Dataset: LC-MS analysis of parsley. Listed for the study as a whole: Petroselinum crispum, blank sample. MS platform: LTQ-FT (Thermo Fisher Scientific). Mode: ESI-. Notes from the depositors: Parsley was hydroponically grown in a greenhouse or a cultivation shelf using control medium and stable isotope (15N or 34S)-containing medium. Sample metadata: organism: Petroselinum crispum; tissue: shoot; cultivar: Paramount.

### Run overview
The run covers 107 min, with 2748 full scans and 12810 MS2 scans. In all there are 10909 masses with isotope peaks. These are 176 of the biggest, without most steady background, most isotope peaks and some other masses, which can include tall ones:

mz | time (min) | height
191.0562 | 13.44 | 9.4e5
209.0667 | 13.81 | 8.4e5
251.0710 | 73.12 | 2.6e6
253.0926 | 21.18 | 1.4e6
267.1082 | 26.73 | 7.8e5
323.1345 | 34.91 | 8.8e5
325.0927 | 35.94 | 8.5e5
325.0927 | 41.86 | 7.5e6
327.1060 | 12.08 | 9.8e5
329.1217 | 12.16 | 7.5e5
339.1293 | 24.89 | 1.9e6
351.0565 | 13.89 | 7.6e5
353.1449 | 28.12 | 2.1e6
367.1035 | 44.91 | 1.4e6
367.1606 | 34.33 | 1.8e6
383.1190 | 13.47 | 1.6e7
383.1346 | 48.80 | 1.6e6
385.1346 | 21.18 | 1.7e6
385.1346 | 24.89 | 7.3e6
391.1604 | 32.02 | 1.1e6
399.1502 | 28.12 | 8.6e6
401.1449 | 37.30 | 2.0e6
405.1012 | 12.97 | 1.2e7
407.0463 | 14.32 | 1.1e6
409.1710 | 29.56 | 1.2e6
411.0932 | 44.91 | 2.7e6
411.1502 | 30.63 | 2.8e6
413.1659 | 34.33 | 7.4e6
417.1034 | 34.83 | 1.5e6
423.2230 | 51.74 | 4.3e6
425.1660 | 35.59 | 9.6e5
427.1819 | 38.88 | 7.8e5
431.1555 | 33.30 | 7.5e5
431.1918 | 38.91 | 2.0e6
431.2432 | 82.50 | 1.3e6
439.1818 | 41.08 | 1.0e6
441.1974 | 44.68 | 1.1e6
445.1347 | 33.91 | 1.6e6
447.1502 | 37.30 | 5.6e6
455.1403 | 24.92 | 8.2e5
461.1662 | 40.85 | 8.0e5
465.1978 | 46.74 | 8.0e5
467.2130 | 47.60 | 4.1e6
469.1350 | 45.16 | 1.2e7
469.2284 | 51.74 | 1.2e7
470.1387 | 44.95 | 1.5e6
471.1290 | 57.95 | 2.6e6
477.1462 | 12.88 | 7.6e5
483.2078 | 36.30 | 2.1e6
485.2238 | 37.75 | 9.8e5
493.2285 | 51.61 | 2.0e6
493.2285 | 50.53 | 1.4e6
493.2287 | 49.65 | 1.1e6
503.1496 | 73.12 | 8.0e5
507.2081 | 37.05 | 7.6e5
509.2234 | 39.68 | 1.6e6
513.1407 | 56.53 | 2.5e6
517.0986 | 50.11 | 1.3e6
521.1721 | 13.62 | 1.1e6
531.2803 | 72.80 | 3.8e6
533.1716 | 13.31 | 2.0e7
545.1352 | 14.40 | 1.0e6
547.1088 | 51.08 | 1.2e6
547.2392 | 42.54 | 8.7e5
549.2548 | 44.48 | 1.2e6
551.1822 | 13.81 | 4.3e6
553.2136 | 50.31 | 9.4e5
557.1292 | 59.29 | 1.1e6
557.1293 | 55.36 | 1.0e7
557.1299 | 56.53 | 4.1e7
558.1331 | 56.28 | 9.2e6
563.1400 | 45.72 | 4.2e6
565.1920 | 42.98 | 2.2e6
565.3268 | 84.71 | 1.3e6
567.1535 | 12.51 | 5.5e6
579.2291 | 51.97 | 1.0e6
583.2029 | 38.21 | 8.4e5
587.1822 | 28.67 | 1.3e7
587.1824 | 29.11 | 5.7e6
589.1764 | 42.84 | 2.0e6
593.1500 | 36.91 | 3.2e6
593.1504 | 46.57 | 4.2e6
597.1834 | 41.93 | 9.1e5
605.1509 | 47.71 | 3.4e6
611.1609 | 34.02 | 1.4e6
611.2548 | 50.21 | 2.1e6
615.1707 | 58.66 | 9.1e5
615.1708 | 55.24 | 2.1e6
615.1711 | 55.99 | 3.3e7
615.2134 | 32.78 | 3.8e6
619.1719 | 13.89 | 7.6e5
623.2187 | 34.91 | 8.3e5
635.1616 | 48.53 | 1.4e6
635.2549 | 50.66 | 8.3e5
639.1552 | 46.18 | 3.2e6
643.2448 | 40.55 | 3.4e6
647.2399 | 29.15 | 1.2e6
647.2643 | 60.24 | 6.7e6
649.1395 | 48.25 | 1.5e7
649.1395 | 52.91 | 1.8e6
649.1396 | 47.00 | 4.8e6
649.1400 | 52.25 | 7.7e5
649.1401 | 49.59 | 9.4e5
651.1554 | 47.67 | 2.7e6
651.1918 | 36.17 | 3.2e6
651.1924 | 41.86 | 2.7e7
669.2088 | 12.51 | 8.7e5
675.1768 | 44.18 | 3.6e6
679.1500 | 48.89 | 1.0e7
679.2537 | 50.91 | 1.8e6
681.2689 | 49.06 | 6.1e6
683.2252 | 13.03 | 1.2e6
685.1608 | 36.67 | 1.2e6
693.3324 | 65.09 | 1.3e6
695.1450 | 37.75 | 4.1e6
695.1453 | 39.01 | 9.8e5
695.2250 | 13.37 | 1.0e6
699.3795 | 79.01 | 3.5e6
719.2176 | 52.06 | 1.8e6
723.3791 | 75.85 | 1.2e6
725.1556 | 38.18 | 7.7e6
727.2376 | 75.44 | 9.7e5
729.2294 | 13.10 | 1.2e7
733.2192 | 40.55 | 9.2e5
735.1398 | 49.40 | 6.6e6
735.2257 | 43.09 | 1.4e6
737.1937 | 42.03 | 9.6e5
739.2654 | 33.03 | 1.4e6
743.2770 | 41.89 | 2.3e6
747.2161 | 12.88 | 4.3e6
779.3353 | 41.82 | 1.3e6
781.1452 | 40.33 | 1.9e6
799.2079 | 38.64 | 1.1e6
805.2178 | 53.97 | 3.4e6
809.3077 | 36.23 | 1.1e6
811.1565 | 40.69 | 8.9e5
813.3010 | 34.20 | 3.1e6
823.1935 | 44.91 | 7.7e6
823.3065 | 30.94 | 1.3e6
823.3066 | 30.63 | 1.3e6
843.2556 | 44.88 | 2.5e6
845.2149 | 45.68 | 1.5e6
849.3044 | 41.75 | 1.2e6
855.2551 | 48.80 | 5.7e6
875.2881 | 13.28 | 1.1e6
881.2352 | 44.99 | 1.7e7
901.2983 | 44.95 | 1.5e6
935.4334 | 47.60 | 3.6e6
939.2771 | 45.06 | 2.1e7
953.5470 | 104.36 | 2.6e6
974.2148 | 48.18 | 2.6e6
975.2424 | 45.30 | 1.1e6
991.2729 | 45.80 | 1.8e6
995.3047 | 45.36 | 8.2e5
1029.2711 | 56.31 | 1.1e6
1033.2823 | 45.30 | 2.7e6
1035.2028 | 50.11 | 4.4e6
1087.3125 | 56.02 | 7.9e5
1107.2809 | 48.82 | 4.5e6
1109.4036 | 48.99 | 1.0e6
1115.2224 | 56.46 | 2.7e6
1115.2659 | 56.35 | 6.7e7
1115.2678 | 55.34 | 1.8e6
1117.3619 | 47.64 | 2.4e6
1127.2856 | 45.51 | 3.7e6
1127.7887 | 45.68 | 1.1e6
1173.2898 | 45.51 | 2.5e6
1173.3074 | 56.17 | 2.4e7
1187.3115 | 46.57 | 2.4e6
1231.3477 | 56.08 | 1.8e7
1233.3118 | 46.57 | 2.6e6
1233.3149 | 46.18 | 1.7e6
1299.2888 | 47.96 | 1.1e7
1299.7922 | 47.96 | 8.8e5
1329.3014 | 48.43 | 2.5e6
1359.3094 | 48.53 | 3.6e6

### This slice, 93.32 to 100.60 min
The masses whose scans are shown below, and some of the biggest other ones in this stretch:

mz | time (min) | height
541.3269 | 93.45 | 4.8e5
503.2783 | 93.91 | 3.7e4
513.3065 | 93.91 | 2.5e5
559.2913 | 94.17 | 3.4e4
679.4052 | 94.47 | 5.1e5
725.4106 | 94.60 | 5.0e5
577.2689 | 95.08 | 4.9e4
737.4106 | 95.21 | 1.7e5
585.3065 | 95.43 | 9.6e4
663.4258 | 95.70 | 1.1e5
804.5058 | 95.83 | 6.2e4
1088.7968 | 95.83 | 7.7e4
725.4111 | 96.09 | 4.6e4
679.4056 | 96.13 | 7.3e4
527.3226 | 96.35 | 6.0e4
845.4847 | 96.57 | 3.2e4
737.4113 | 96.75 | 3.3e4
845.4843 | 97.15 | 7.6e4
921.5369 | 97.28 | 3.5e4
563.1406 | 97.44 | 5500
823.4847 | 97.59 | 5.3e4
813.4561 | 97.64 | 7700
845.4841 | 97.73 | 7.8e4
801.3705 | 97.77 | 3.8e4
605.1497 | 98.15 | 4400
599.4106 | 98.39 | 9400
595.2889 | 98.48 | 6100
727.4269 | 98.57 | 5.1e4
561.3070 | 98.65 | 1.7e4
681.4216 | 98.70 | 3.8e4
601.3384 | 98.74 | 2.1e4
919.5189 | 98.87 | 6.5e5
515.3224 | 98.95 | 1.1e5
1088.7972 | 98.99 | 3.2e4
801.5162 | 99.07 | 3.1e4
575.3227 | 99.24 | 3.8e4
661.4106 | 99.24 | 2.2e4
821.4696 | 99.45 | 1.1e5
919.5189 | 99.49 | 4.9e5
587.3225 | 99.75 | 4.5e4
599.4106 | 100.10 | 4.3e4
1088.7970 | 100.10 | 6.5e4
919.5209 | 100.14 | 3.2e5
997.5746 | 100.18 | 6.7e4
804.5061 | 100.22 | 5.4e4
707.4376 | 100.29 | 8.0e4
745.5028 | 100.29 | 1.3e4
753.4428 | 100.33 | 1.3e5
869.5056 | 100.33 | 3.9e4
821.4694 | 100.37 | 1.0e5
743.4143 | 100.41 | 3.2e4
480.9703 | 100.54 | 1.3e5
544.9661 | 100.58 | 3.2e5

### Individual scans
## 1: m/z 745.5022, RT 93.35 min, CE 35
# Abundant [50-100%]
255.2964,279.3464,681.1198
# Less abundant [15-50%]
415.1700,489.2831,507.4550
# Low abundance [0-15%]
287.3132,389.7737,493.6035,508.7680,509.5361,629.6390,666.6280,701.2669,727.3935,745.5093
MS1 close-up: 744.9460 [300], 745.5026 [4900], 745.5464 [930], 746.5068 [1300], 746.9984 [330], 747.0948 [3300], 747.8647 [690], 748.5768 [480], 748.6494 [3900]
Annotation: Ion formula probably C40H74O10P-. Much of the strong signal is not assigned to this ion.

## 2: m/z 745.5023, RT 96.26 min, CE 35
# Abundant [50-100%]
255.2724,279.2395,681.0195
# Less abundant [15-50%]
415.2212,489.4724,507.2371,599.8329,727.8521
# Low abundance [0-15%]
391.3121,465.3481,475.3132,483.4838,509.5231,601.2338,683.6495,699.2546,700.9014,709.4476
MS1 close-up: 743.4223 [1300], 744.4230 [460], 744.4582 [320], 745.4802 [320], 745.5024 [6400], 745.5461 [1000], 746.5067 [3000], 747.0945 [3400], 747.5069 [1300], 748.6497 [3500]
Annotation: Ion formula probably C40H74O10P-. Much of the strong signal is not assigned to this ion.

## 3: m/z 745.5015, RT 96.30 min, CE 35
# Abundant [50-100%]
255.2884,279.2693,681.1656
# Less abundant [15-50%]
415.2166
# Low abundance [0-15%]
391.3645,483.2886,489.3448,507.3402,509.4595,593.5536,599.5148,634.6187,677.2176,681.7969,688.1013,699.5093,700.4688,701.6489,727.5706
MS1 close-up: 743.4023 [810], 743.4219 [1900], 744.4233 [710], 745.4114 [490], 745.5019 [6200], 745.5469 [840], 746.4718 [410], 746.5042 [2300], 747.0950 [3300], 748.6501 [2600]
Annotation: Ion formula probably C40H74O10P-. Much of the strong signal is not assigned to this ion.

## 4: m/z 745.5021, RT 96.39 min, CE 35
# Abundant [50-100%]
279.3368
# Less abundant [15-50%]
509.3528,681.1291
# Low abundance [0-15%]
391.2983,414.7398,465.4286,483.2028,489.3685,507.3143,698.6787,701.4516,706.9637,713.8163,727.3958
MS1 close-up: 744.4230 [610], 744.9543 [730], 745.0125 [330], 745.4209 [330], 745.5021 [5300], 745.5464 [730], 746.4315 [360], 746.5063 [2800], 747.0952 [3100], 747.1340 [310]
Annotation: Ion formula probably C40H74O10P-. A better scan would help confirm this. Much of the strong signal is not assigned to this ion.

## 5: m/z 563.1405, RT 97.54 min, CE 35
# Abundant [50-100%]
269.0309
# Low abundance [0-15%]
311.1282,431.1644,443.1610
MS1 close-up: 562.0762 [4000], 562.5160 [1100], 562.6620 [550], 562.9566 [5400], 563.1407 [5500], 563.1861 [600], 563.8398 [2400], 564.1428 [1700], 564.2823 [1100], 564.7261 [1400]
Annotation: Composition C26H27O14-; not identified further.
Peak formulas, by exact mass:
- 269.0309 C11H9O8-
- 311.1282 C19H19O4-

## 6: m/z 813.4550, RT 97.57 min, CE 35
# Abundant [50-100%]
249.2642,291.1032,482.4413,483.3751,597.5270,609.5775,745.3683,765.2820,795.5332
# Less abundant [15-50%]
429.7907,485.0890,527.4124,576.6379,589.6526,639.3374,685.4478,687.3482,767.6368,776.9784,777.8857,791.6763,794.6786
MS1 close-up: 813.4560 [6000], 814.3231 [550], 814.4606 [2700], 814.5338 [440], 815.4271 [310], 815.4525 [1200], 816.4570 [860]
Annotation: Ion formula probably C42H70O13P-. Much of the strong signal is not assigned to this ion.

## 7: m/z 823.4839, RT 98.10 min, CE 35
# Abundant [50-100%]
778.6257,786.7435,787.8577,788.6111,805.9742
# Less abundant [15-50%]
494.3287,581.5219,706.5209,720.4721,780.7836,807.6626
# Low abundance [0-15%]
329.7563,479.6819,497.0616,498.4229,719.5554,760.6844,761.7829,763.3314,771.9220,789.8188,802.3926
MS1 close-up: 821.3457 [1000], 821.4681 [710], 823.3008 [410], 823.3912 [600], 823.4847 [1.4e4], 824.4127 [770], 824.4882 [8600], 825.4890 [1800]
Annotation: Ion formula probably C44H71O14-. Much of the strong signal is not assigned to this ion.

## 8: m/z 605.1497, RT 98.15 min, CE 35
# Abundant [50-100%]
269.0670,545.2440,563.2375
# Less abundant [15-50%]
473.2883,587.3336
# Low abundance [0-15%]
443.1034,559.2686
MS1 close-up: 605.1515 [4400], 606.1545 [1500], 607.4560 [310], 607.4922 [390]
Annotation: Ion formula probably C28H29O15-. A better scan would help confirm this. Much of the strong signal is not assigned to this ion.

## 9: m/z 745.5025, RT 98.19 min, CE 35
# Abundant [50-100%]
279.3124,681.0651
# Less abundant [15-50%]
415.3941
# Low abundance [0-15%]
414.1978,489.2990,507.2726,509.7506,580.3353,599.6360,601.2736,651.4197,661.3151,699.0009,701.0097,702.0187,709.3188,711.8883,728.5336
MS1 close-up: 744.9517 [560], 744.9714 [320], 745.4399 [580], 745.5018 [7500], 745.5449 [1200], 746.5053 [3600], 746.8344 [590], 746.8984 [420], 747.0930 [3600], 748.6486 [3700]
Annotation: Ion formula probably C40H74O10P-. Much of the strong signal is not assigned to this ion.

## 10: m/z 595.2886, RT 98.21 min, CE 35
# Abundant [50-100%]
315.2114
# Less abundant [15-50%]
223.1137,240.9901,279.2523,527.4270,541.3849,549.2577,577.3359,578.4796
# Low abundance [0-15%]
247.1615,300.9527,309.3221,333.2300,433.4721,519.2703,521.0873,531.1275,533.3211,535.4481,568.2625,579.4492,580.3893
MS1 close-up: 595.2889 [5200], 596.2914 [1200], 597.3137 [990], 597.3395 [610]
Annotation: Ion formula probably C27H48O12P-. A better scan would help confirm this. Much of the strong signal is not assigned to this ion.

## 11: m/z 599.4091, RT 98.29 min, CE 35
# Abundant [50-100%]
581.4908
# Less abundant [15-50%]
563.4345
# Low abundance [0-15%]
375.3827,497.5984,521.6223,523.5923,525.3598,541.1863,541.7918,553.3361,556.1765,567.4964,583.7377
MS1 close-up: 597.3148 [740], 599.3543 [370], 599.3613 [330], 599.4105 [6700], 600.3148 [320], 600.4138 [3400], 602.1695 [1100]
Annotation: Ion formula probably C40H55O4-. A better scan would help confirm this. Much of the strong signal is not assigned to this ion.

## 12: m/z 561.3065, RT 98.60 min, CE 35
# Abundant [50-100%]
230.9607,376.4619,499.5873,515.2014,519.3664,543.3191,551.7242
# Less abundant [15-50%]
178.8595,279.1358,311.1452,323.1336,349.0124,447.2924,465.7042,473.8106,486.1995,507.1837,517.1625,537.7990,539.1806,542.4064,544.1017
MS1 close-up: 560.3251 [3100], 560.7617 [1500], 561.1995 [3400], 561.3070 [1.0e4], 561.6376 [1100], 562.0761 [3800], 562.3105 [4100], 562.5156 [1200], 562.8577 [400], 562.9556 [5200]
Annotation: Ion formula probably C31H45O9-. Much of the strong signal is not assigned to this ion.

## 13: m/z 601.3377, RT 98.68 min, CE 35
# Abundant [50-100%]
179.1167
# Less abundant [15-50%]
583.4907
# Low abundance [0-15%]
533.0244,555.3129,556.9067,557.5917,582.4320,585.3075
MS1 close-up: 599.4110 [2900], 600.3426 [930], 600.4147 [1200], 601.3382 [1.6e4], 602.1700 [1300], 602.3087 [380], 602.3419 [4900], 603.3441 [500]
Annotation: Formula candidates: C25H54N4O8PS-, score 0.23.

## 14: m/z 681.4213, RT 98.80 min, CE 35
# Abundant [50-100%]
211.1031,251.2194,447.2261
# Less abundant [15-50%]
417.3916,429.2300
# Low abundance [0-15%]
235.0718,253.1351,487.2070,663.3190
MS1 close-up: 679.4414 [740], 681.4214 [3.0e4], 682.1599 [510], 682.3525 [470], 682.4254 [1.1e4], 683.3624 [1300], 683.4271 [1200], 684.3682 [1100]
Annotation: Ion formula probably C37H61O11-. A better scan would help confirm this. Much of the strong signal is not assigned to this ion.

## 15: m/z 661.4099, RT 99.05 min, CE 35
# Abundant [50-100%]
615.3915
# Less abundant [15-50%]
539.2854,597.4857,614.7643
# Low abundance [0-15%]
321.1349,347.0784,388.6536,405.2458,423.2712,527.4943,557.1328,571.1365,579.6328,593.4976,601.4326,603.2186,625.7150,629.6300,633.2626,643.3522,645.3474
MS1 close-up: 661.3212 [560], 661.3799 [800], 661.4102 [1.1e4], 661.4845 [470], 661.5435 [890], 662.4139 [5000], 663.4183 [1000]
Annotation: Ion formula probably C41H57O7-. A better scan would help confirm this. Much of the strong signal is not assigned to this ion.

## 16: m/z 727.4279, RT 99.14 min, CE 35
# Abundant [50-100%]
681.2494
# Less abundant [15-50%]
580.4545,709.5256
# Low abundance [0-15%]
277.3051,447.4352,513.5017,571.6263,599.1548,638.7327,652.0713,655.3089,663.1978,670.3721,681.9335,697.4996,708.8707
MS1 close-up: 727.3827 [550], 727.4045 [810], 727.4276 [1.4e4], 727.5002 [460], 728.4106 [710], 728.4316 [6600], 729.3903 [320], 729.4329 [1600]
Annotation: Ion formula probably C38H63O13-. Another ion of the same compound would help confirm this. Much of the strong signal is not assigned to this ion.

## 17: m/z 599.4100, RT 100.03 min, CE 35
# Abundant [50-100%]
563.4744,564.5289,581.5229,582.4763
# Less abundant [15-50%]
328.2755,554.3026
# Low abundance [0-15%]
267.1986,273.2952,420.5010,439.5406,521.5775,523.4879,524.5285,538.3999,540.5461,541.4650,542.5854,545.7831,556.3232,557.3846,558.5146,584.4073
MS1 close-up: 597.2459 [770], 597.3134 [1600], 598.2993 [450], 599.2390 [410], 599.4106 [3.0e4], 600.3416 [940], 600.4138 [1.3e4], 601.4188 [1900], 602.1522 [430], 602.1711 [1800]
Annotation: Ion formula probably C40H55O4-. Much of the strong signal is not assigned to this ion.

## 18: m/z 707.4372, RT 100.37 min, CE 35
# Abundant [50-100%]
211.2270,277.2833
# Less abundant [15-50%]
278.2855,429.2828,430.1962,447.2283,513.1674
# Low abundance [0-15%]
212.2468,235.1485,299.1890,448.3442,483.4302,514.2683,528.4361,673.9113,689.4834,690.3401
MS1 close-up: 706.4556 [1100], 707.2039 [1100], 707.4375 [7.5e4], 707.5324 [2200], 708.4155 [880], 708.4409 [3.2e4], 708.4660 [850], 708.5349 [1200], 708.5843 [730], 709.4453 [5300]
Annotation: Ion formula probably C39H63O11-. Another ion of the same compound would help confirm this. Much of the strong signal is not assigned to this ion.

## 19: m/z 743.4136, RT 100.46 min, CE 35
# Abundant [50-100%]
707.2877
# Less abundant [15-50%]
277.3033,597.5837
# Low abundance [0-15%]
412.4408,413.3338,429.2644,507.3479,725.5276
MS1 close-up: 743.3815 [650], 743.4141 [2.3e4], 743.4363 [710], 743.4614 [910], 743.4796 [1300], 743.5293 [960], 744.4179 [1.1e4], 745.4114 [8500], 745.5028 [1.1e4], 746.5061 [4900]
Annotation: Ion formula probably C38H64O12P-. Much of the strong signal is not assigned to this ion.

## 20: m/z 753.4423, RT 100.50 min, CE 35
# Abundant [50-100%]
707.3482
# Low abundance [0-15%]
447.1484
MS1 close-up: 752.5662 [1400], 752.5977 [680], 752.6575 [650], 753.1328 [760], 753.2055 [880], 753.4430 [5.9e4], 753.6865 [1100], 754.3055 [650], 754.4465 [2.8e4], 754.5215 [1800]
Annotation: Ion formula probably C40H65O13-. A better scan would help confirm this. Much of the strong signal is not assigned to this ion.

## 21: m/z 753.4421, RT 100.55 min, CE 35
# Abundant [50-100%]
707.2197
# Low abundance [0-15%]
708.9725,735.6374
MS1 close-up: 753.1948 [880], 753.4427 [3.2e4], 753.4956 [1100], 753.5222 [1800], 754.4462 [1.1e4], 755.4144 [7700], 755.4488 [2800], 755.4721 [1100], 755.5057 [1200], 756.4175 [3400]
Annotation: Ion formula probably C40H65O13-. A better scan would help confirm this. Much of the strong signal is not assigned to this ion.

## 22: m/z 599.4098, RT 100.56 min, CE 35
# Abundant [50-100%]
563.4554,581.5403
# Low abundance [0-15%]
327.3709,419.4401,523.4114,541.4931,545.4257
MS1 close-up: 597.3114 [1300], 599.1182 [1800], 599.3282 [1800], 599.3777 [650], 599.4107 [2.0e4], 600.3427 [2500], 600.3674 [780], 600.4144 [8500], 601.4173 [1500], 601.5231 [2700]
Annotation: Ion formula probably C40H55O4-. Much of the strong signal is not assigned to this ion.

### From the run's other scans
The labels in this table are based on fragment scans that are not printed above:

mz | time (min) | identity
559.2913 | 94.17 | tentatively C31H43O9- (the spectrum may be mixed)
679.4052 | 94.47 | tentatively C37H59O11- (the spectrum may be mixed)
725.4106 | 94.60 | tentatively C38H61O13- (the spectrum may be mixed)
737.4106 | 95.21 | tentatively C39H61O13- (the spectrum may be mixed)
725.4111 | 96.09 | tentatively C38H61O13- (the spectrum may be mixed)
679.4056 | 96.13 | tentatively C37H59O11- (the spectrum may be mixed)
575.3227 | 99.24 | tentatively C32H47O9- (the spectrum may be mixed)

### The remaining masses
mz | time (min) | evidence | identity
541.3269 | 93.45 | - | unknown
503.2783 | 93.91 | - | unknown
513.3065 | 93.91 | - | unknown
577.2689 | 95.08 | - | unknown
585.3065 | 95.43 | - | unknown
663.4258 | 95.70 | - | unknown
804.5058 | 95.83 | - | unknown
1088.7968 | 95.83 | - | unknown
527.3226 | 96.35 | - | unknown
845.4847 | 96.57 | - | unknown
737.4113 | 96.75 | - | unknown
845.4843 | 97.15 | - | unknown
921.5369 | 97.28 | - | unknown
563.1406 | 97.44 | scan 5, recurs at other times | C26H27O14- (perhaps background, or a peak's tail)
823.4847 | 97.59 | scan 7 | tentatively C44H71O14- (the spectrum may be mixed)
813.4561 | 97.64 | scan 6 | tentatively C42H70O13P- (the spectrum may be mixed)
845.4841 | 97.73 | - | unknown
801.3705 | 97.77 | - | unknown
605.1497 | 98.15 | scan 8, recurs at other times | tentatively C28H29O15- (the spectrum may be mixed) (perhaps background, or a peak's tail)
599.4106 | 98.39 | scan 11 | tentatively C40H55O4- (the spectrum may be mixed)
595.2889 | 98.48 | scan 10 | tentatively C27H48O12P- (the spectrum may be mixed)
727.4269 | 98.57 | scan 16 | tentatively C38H63O13- (the spectrum may be mixed)
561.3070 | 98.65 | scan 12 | tentatively C31H45O9- (the spectrum may be mixed)
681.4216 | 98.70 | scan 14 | tentatively C37H61O11- (the spectrum may be mixed)
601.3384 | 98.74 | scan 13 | unknown
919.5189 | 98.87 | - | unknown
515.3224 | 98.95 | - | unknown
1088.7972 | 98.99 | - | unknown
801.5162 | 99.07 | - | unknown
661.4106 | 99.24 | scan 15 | tentatively C41H57O7- (the spectrum may be mixed)
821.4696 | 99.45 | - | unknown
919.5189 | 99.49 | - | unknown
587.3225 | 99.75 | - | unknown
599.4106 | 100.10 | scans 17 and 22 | tentatively C40H55O4- (the spectrum may be mixed)
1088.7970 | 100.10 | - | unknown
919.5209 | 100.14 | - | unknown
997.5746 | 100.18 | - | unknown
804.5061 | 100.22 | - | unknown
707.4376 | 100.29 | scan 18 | tentatively C39H63O11- (the spectrum may be mixed)
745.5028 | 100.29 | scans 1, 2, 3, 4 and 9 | tentatively C40H74O10P- (the spectrum may be mixed)
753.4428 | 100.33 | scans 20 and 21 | tentatively C40H65O13- (the spectrum may be mixed)
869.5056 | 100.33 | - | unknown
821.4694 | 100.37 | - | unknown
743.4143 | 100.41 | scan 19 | tentatively C38H64O12P- (the spectrum may be mixed)
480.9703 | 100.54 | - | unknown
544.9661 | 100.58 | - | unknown